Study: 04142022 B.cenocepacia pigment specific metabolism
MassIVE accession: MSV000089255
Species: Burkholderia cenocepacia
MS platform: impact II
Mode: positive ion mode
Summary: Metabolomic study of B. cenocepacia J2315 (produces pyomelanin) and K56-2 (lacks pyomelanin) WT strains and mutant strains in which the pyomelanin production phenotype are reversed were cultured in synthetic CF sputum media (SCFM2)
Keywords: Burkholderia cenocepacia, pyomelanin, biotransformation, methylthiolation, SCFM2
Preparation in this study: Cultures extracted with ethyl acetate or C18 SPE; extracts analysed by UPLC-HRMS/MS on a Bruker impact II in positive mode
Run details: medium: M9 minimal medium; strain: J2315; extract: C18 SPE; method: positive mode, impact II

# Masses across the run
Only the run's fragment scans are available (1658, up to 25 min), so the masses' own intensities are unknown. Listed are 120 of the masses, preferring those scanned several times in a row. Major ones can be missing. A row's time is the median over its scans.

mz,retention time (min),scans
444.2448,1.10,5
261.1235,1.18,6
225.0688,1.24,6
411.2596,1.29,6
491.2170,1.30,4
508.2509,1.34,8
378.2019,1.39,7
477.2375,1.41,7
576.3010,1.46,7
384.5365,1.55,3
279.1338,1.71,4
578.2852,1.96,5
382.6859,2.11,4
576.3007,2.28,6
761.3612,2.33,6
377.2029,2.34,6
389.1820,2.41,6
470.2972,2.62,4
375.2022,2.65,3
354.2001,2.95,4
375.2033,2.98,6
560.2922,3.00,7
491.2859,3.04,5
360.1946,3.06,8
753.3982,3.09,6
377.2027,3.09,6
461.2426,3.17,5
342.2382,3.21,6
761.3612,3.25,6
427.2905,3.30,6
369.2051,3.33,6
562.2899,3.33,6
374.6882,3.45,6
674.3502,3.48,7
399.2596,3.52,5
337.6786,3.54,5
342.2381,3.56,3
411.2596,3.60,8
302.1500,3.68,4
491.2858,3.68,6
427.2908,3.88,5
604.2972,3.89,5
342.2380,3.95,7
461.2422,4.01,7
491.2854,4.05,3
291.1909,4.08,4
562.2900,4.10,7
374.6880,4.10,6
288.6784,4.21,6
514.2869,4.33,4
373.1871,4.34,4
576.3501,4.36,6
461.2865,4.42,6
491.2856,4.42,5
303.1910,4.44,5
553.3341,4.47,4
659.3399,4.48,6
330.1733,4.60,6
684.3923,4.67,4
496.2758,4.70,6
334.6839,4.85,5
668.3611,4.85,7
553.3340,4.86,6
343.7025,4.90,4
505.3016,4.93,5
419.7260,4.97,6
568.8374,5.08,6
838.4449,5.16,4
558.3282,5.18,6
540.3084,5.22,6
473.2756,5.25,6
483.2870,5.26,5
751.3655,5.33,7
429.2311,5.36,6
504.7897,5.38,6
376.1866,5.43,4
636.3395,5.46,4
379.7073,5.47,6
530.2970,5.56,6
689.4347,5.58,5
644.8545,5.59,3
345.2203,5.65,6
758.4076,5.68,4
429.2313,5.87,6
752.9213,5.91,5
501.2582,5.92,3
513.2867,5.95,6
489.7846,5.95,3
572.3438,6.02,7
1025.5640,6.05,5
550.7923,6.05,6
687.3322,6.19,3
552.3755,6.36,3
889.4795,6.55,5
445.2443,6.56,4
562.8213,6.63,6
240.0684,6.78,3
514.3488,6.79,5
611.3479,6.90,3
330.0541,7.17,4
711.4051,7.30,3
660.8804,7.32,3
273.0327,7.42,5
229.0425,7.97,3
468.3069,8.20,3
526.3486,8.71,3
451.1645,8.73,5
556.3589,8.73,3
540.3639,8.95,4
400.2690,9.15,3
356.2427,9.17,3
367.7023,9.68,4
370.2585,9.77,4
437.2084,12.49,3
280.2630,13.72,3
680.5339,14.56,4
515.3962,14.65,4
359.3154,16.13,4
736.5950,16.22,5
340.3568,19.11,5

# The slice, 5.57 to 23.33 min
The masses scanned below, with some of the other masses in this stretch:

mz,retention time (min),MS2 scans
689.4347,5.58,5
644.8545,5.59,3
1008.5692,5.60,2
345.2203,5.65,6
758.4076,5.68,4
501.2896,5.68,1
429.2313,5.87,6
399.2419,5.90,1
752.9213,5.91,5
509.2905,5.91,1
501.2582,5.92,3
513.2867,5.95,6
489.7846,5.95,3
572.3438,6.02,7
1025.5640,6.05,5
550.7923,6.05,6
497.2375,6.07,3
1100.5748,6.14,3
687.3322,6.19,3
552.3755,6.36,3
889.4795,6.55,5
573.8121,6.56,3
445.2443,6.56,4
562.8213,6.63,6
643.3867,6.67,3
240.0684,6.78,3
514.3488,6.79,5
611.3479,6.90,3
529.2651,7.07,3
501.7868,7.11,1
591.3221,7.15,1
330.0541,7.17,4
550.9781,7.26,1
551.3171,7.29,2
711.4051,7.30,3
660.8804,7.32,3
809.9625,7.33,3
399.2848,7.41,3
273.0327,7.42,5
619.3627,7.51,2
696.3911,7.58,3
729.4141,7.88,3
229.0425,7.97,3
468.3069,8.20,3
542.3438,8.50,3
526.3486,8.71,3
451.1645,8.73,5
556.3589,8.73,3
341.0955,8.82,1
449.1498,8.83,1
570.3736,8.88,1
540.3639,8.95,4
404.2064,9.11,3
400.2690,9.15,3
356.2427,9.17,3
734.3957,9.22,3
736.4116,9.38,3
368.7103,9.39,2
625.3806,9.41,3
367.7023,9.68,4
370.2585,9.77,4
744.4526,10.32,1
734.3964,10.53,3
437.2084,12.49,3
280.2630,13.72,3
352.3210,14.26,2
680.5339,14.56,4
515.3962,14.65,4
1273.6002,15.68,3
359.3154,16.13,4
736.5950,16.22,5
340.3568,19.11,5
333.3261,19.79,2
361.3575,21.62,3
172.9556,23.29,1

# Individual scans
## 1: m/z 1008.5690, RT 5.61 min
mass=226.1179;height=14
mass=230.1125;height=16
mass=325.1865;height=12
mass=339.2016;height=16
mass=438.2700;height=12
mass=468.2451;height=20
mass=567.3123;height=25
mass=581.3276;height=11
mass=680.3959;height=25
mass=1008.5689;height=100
[M+H]+ of C46H77N11O14; a weak lead is CCC(C)C(NC(=O)C(CCC(=O)O)NC(=O)C(CC(C)C)NC(=O)C(CCC(N)=O)NC(=O)C1CCCN1C(=O)C(N)C(C)C)C(=O)NC(C(=O)N1CCCC1C(=O)NC(CC(N)=O)C(=O)O)C(C)C or something close to it. (p = 0.51).
Assigned peaks:
- m/z 1008.5689 C46H78N11O14+ (precursor)
- m/z 230.1125 C9H16N3O4+
- m/z 226.1179 C10H16N3O3+
Candidates for C46H77N11O14 [M+H]+, with the chance of each:
- CCC(C)C(NC(=O)C(CCC(=O)O)NC(=O)C(CC(C)C)NC(=O)C(CCC(N)=O)NC(=O)C1CCCN1C(=O)C(N)C(C)C)C(=O)NC(C(=O)N1CCCC1C(=O)NC(CC(N)=O)C(=O)O)C(C)C 26%
- other 74%

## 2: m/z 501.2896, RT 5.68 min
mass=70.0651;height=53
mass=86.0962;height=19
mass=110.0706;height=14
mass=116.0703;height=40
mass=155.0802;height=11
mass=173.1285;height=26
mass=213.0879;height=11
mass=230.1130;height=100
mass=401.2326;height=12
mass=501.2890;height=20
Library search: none. No confident formula. By mass alone: 173.1285 C8H17N2O2+, 116.0703 C5H10NO2+, 110.0706 C5H8N3+, 86.0962 C5H12N+, 70.0651 C4H8N+. Commonly read as 86.0962 (leucine or isoleucine immonium), 70.0651 (proline immonium), though other structures fit.

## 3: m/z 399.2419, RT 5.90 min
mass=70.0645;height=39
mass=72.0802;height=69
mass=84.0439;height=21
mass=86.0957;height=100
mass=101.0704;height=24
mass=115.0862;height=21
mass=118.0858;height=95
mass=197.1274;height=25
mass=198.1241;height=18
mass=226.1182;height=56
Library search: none. Tentative formulas, best first: C19H35N4O3S+, score 0.13. By mass alone: 118.0858 C5H12NO2+, 115.0862 C5H11N2O+, 101.0704 C4H9N2O+, 86.0957 C5H12N+, 84.0439 C4H6NO+, 72.0802 C4H10N+, 70.0645 C4H8N+. Commonly read as 86.0957 (leucine or isoleucine immonium), 84.0439 (glutamate or glutamine fragment), 70.0645 (proline immonium), though other structures fit.

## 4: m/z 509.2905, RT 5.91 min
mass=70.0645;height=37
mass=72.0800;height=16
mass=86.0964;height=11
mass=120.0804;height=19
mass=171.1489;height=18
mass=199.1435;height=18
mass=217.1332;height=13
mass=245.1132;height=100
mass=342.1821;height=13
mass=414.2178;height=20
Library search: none. No confident formula. By mass alone: 171.1489 C9H19N2O+, 120.0804 C8H10N+, 86.0964 C5H12N+, 72.0800 C4H10N+, 70.0645 C4H8N+. Commonly read as 120.0804 (phenylalanine immonium), 70.0645 (proline immonium), though other structures fit.

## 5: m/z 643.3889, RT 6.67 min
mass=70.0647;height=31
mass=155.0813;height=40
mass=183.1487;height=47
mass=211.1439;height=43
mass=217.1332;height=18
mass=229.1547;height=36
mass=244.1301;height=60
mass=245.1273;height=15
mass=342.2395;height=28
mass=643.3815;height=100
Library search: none. No confident formula. By mass alone: 155.0813 C7H11N2O2+, 70.0647 C4H8N+. Commonly read as 70.0647 (proline immonium), though other structures fit.

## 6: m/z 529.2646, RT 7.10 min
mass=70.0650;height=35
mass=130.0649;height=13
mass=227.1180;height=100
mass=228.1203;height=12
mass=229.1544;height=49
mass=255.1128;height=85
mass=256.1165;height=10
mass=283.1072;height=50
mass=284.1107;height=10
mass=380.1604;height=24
Ion formula probably C27H37N4O7+. This ion alone may not settle the call. (p = 0.89).
Assigned peaks:
- m/z 380.1604 C21H22N3O4+
- m/z 283.1072 C16H15N2O3+
- m/z 255.1128 C15H15N2O2+
- m/z 229.1544 C11H21N2O3+
- m/z 227.1180 C14H15N2O+
- m/z 130.0649 C9H8N+
- m/z 70.0650 C4H8N+

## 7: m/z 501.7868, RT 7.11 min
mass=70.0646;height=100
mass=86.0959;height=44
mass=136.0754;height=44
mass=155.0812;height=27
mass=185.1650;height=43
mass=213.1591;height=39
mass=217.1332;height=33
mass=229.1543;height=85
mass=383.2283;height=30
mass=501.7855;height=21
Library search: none. No confident formula. By mass alone: 155.0812 C7H11N2O2+, 136.0754 C8H10NO+, 86.0959 C5H12N+, 70.0646 C4H8N+. Commonly read as 136.0754 (tyrosine immonium), 86.0959 (leucine or isoleucine immonium), 70.0646 (proline immonium), though other structures fit.

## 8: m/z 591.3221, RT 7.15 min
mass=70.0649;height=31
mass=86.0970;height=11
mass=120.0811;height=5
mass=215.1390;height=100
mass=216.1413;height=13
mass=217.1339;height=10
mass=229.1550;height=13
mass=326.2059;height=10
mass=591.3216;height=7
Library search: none. Tentative formulas, best first: C28H52N2O7PS+, score 0.36. By mass alone: 120.0811 C8H10N+, 70.0649 C4H8N+. Commonly read as 70.0649 (proline immonium), though other structures fit.

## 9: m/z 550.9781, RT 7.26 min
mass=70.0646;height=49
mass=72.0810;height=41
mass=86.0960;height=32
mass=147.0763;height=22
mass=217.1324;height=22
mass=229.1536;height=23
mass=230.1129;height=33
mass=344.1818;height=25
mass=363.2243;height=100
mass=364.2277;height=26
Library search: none. No confident formula. By mass alone: 147.0763 C5H11N2O3+, 86.0960 C5H12N+, 72.0810 C4H10N+, 70.0646 C4H8N+. Commonly read as 86.0960 (leucine or isoleucine immonium), 70.0646 (proline immonium), though other structures fit.

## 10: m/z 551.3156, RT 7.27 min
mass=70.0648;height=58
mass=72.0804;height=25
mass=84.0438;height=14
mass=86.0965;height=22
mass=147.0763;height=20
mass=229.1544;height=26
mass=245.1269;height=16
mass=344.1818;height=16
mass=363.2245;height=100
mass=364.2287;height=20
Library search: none. No confident formula. By mass alone: 147.0763 C5H11N2O3+, 86.0965 C5H12N+, 84.0438 C4H6NO+, 72.0804 C4H10N+, 70.0648 C4H8N+. Commonly read as 86.0965 (leucine or isoleucine immonium), 70.0648 (proline immonium), though other structures fit.

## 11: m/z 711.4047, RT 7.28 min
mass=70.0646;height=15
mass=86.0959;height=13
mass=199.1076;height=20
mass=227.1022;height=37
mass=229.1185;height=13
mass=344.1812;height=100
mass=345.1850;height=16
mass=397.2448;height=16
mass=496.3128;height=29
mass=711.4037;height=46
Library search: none. No confident formula. By mass alone: 86.0959 C5H12N+, 70.0646 C4H8N+. Commonly read as 70.0646 (proline immonium), though other structures fit.

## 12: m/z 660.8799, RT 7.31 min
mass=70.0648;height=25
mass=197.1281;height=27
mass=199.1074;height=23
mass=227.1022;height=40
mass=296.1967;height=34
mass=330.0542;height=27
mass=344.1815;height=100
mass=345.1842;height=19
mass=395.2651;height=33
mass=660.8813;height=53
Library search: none. No confident formula. By mass alone: 70.0648 C4H8N+. Commonly read as 70.0648 (proline immonium), though other structures fit.

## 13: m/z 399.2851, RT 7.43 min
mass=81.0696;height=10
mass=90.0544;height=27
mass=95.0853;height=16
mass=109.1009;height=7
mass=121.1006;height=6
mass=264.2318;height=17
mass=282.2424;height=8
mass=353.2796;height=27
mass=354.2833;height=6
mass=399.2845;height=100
Ion C21H39N2O5+, likely [M+H]+ of C21H38N2O5; structure open. (p = 0.74).
Assigned peaks:
- m/z 399.2845 C21H39N2O5+ (precursor)
- m/z 353.2796 C20H37N2O3+ (loss of CH2O2)
- m/z 282.2424 C17H32NO2+
- m/z 264.2318 C17H30NO+
- m/z 121.1006 C9H13+
- m/z 109.1009 C8H13+
- m/z 95.0853 C7H11+
- m/z 90.0544 C3H8NO2+
- m/z 81.0696 C6H9+

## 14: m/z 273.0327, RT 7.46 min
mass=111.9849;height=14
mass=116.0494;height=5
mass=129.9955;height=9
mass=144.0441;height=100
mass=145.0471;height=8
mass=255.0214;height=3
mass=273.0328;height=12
Likely Indolokine A5, O=C(O)c1csc(C(=O)c2c[nH]c3ccccc23)n1 (C13H8N2O3S, [M+H]+). (p = 0.74).
Assigned peaks:
- m/z 273.0328 C13H9N2O3S+ (precursor)
- m/z 144.0441 C9H6NO+ from *C(=O)c1c[nH]c2ccccc12
- m/z 129.9955 C4H4NO2S+ from *c1nc(C(=O)O)cs1
- m/z 116.0494 C8H6N+ from *c1c[nH]c2ccccc12
- m/z 111.9849 C4H2NOS+
Candidates for C13H8N2O3S [M+H]+, with the chance of each:
- Indolokine A5, O=C(O)c1csc(C(=O)c2c[nH]c3ccccc23)n1 74%
- 1H-indole-3-carbonyl 1,3-thiazole-4-carboxylate, O=C(OC(=O)c1c[nH]c2ccccc12)c1cscn1 3%
- other 23%

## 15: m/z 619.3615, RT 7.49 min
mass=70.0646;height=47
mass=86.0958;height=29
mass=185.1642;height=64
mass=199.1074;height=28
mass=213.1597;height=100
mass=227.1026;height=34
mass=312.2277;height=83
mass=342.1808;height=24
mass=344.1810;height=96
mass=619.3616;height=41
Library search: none. No confident formula. By mass alone: 86.0958 C5H12N+, 70.0646 C4H8N+. Commonly read as 86.0958 (leucine or isoleucine immonium), 70.0646 (proline immonium), though other structures fit.

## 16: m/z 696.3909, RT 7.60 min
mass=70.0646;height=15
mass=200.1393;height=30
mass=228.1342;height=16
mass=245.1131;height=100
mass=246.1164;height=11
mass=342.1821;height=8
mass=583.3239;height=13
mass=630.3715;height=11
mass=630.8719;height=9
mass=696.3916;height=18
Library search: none. No confident formula. By mass alone: 70.0646 C4H8N+.

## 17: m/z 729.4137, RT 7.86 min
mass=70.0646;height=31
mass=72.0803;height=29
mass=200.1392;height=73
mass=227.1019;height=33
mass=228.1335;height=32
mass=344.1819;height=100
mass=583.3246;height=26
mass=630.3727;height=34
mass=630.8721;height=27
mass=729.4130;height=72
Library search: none. No confident formula. By mass alone: 72.0803 C4H10N+, 70.0646 C4H8N+. Commonly read as 70.0646 (proline immonium), though other structures fit.

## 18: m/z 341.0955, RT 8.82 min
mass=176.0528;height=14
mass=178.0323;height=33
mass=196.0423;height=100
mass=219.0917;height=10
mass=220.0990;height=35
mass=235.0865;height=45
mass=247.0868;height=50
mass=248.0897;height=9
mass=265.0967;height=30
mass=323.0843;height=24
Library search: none. Tentative formulas, best first: C18H17N2O3S+, score 0.66. If right, neutral C18H16N2O3S, [M+H]+. Assuming C18H17N2O3S+: assigned ions: 323.0843 C18H15N2O2S+, 265.0967 C16H13N2O2+, 247.0868 C16H11N2O+, 235.0865 C15H11N2O+, 219.0917 C15H11N2+, 196.0423 C9H10NO2S+, 178.0323 C9H8NOS+, 176.0528 C10H10NS+. Mass differences fit H2O to 323.0843.

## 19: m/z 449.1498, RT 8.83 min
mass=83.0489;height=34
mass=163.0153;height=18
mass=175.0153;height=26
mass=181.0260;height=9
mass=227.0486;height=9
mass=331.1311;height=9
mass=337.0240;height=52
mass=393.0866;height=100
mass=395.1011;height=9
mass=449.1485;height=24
[M+H]+ of C19H30O8P2; best candidate, uncertain: CC(C)(C)c1ccc(OP2(=O)OCC3(COP(=O)(O)OC3)CO2)c(C(C)(C)C)c1. (p = 0.53).
Assigned peaks:
- m/z 449.1485 C19H31O8P2+ (precursor)
- m/z 395.1011 C15H25O8P2+ (loss of C4H6)
- m/z 393.0866 C15H23O8P2+ (loss of C4H8)
- m/z 337.0240 C11H15O8P2+
- m/z 181.0260 C5H10O5P+
- m/z 175.0153 C6H8O4P+
- m/z 163.0153 C5H8O4P+
- m/z 83.0489 C5H7O+
Candidates for C19H30O8P2 [M+H]+, with the chance of each:
- CC(C)(C)c1ccc(OP2(=O)OCC3(COP(=O)(O)OC3)CO2)c(C(C)(C)C)c1 53%
- other 47%

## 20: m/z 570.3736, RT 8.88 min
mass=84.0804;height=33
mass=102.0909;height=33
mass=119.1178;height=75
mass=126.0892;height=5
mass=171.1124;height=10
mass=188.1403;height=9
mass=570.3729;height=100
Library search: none. Tentative formulas, best first: C29H52N3O8+, score 0.68. If right, neutral C29H51N3O8, [M+H]+. Assuming C29H52N3O8+: peaks explained: 171.1124 C8H15N2O2+, 119.1178 C5H15N2O+, 102.0909 C5H12NO+, 84.0804 C5H10N+.

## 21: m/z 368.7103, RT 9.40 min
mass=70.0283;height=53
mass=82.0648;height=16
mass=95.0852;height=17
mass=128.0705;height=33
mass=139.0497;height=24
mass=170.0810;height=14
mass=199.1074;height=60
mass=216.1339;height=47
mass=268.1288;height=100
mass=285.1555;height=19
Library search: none. No confident formula. By mass alone: 139.0497 C6H7N2O2+, 128.0705 C6H10NO2+, 95.0852 C7H11+, 82.0648 C5H8N+, 70.0283 C3H4NO+.

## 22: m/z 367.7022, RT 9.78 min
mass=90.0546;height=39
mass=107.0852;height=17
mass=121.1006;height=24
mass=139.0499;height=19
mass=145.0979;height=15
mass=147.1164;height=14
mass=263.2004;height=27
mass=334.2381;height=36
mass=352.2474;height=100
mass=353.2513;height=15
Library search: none. No confident formula. By mass alone: 147.1164 C11H15+, 139.0499 C6H7N2O2+, 121.1006 C9H13+, 107.0852 C8H11+, 90.0546 C3H8NO2+.

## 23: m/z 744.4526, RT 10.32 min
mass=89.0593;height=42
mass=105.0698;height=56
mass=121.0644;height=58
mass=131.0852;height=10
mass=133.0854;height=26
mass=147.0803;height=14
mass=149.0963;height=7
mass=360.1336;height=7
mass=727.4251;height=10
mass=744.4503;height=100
Ion C38H66NO13+, likely [M+NH4]+ of C38H62O13; structure open. (p = 0.87).
Assigned peaks:
- m/z 744.4503 C38H66NO13+ (precursor)
- m/z 727.4251 C38H63O13+ (loss of NH3)
- m/z 360.1336 C23H20O4+•
- m/z 149.0963 C10H13O+
- m/z 147.0803 C10H11O+
- m/z 133.0854 C6H13O3+
- m/z 131.0852 C10H11+
- m/z 121.0644 C8H9O+
- m/z 105.0698 C8H9+
- m/z 89.0593 C4H9O2+

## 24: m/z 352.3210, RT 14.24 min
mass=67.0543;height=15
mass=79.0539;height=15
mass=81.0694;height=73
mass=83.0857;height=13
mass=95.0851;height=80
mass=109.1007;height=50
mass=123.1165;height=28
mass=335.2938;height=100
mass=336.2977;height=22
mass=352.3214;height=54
Composition C22H42NO2+; not identified further. (p = 1.00).
Assigned peaks:
- m/z 352.3214 C22H42NO2+ (precursor)
- m/z 335.2938 C22H39O2+ (loss of NH3)
- m/z 123.1165 C9H15+
- m/z 109.1007 C8H13+
- m/z 95.0851 C7H11+
- m/z 83.0857 C6H11+
- m/z 81.0694 C6H9+
- m/z 79.0539 C6H7+
- m/z 67.0543 C5H7+

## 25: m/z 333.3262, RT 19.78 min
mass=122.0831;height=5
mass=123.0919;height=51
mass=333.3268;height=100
Ion formula probably C22H41N2+. (p = 0.74).
Assigned peaks:
- m/z 333.3268 C22H41N2+ (precursor)
- m/z 123.0919 C7H11N2+
- m/z 122.0831 C7H10N2+•
Candidates for C22H41N2 [M]+, with the chance of each:
- N,N-dimethyl-1-pentadecylpyridin-1-ium-4-amine, CCCCCCCCCCCCCCC[n+]1ccc(N(C)C)cc1 26%
- other 74%

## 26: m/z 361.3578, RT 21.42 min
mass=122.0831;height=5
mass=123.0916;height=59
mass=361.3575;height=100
Ion C24H45N2+, likely [M]+ of C24H45N2; structure open. This scan alone may not settle the call. (p = 0.84).
Assigned peaks:
- m/z 361.3575 C24H45N2+ (precursor)
- m/z 123.0916 C7H11N2+
Candidates for C24H45N2 [M]+, with the chance of each:
- CCCCCCCCCCCCCCCCC[n+]1ccc(N(C)C)cc1 (in silico) 16%
- other 84%

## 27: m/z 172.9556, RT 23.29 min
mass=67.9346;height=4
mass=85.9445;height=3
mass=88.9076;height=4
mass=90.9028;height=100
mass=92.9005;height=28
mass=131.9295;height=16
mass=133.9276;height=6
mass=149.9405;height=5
Likely inorganic or metal-containing ion. (p = 0.80)

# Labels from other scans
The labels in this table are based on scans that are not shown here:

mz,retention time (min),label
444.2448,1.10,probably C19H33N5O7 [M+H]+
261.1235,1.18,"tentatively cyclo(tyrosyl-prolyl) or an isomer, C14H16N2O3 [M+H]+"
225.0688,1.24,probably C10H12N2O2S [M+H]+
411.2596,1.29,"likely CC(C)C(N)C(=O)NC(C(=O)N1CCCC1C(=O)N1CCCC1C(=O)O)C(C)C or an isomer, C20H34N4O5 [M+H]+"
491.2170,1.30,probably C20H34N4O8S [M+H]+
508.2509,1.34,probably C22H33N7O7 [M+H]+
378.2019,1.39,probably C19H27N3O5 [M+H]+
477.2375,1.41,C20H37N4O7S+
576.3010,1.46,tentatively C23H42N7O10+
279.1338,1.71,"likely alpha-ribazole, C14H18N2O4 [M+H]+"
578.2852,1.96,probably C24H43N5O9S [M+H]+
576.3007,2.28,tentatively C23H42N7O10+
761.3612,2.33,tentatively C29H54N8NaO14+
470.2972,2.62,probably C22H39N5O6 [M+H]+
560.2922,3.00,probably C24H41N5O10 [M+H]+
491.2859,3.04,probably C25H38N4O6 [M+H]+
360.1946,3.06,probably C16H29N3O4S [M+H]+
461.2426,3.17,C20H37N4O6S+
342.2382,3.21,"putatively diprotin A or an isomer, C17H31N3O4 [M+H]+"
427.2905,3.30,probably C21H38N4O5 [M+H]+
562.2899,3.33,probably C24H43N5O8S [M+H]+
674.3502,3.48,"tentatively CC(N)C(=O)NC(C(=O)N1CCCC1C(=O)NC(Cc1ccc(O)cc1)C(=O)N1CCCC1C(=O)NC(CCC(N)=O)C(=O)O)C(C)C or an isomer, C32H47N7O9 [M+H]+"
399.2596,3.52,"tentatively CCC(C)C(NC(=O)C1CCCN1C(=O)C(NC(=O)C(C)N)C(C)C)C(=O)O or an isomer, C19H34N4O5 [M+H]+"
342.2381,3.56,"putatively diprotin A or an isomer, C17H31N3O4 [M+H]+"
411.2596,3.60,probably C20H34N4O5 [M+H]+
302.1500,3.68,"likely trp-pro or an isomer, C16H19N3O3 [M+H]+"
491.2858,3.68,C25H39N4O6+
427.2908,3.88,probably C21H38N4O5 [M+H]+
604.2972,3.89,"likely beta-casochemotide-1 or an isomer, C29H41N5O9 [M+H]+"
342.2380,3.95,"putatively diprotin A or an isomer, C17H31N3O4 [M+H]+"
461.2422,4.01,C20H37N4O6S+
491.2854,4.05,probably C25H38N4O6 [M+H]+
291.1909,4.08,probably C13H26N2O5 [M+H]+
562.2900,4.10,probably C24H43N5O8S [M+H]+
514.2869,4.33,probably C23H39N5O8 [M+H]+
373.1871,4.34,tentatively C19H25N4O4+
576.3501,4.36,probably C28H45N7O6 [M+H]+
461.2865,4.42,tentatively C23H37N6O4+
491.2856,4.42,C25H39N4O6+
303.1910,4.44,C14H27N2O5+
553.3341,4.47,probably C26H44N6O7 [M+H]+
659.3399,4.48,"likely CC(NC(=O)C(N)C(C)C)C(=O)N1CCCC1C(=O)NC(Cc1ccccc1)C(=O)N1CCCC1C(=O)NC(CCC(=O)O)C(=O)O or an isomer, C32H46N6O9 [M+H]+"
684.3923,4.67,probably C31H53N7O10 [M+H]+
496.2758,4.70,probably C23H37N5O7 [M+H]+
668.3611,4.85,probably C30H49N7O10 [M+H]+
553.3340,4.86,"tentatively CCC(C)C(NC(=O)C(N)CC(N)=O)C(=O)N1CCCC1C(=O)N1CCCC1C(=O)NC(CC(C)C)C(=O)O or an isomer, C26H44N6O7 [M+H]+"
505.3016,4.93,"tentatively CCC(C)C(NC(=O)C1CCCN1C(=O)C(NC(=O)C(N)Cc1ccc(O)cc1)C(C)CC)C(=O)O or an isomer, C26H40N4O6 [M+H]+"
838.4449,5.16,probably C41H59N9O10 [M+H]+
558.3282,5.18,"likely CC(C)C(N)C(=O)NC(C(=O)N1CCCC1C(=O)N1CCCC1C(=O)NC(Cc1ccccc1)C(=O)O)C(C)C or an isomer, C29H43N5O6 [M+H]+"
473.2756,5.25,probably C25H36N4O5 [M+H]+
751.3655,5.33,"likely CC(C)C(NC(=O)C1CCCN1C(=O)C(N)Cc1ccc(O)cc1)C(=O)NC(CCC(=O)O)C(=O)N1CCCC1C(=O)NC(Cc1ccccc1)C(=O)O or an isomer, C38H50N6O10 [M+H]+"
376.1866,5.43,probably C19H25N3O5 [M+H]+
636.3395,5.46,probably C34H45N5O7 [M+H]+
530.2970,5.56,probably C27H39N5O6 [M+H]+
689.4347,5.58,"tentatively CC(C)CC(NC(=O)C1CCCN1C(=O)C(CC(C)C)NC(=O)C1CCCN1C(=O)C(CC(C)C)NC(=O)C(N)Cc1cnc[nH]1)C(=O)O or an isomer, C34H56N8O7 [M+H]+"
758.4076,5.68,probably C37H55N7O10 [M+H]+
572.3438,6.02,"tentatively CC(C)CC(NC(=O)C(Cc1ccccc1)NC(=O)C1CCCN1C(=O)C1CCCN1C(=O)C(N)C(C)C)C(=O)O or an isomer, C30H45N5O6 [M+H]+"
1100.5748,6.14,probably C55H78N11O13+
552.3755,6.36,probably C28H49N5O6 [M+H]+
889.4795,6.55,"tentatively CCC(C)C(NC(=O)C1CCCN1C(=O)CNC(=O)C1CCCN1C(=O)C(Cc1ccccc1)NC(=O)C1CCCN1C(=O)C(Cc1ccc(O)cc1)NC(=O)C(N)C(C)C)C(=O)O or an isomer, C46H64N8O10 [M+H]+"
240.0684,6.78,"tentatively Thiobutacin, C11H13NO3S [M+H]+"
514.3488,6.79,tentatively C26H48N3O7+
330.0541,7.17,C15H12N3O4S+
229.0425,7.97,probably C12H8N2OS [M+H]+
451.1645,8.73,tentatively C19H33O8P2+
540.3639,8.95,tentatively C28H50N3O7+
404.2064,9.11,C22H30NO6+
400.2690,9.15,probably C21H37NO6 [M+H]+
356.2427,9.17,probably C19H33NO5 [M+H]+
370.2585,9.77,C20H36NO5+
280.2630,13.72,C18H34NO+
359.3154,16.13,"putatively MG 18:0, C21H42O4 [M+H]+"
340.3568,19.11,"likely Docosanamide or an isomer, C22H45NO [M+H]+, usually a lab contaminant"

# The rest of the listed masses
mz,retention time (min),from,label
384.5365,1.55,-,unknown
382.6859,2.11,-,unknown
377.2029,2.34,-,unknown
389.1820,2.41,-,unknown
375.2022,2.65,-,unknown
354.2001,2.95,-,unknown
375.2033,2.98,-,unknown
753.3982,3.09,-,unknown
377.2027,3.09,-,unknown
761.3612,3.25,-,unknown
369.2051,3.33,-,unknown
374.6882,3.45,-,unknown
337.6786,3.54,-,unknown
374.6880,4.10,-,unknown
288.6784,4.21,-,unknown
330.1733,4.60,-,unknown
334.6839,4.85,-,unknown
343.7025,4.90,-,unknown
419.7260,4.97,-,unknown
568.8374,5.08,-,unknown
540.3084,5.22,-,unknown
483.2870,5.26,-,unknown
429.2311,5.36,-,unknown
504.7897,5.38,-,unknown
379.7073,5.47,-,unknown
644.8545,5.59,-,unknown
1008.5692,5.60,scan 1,"tentatively CCC(C)C(NC(=O)C(CCC(=O)O)NC(=O)C(CC(C)C)NC(=O)C(CCC(N)=O)NC(=O)C1CCCN1C(=O)C(N)C(C)C)C(=O)NC(C(=O)N1CCCC1C(=O)NC(CC(N)=O)C(=O)O)C(C)C or an isomer, C46H77N11O14 [M+H]+"
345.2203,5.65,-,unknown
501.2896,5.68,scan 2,unknown
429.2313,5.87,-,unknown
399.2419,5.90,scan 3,unknown
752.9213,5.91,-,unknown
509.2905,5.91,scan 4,unknown
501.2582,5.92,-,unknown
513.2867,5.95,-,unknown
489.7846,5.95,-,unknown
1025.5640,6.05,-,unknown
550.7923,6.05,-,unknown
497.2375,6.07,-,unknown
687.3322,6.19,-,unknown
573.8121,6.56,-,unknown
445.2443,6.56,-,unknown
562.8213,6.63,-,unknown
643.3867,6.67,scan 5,unknown
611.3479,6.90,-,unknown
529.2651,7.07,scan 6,tentatively C27H37N4O7+
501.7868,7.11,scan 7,unknown
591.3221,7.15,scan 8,unknown
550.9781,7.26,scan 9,unknown
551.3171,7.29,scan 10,unknown
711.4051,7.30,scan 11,unknown
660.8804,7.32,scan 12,unknown
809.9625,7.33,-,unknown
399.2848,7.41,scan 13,probably C21H38N2O5 [M+H]+
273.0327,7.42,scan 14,"likely Indolokine A5, C13H8N2O3S [M+H]+"
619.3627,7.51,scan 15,unknown
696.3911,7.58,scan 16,unknown
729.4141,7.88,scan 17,unknown
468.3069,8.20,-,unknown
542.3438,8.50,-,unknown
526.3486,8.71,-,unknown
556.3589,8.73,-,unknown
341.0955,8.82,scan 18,unknown
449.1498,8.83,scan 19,"tentatively CC(C)(C)c1ccc(OP2(=O)OCC3(COP(=O)(O)OC3)CO2)c(C(C)(C)C)c1, C19H30O8P2 [M+H]+, usually a lab contaminant"
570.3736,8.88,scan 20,unknown
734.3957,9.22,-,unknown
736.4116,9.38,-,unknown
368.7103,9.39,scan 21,unknown
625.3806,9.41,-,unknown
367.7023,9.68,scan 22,unknown
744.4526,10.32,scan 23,probably C38H62O13 [M+NH4]+
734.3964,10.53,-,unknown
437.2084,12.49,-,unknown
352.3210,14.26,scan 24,C22H42NO2+
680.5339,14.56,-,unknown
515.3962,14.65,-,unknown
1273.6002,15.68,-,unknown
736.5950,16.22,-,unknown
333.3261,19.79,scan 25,tentatively C22H41N2+
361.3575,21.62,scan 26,probably C24H45N2 [M]+
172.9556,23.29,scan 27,probably an inorganic or metal-containing ion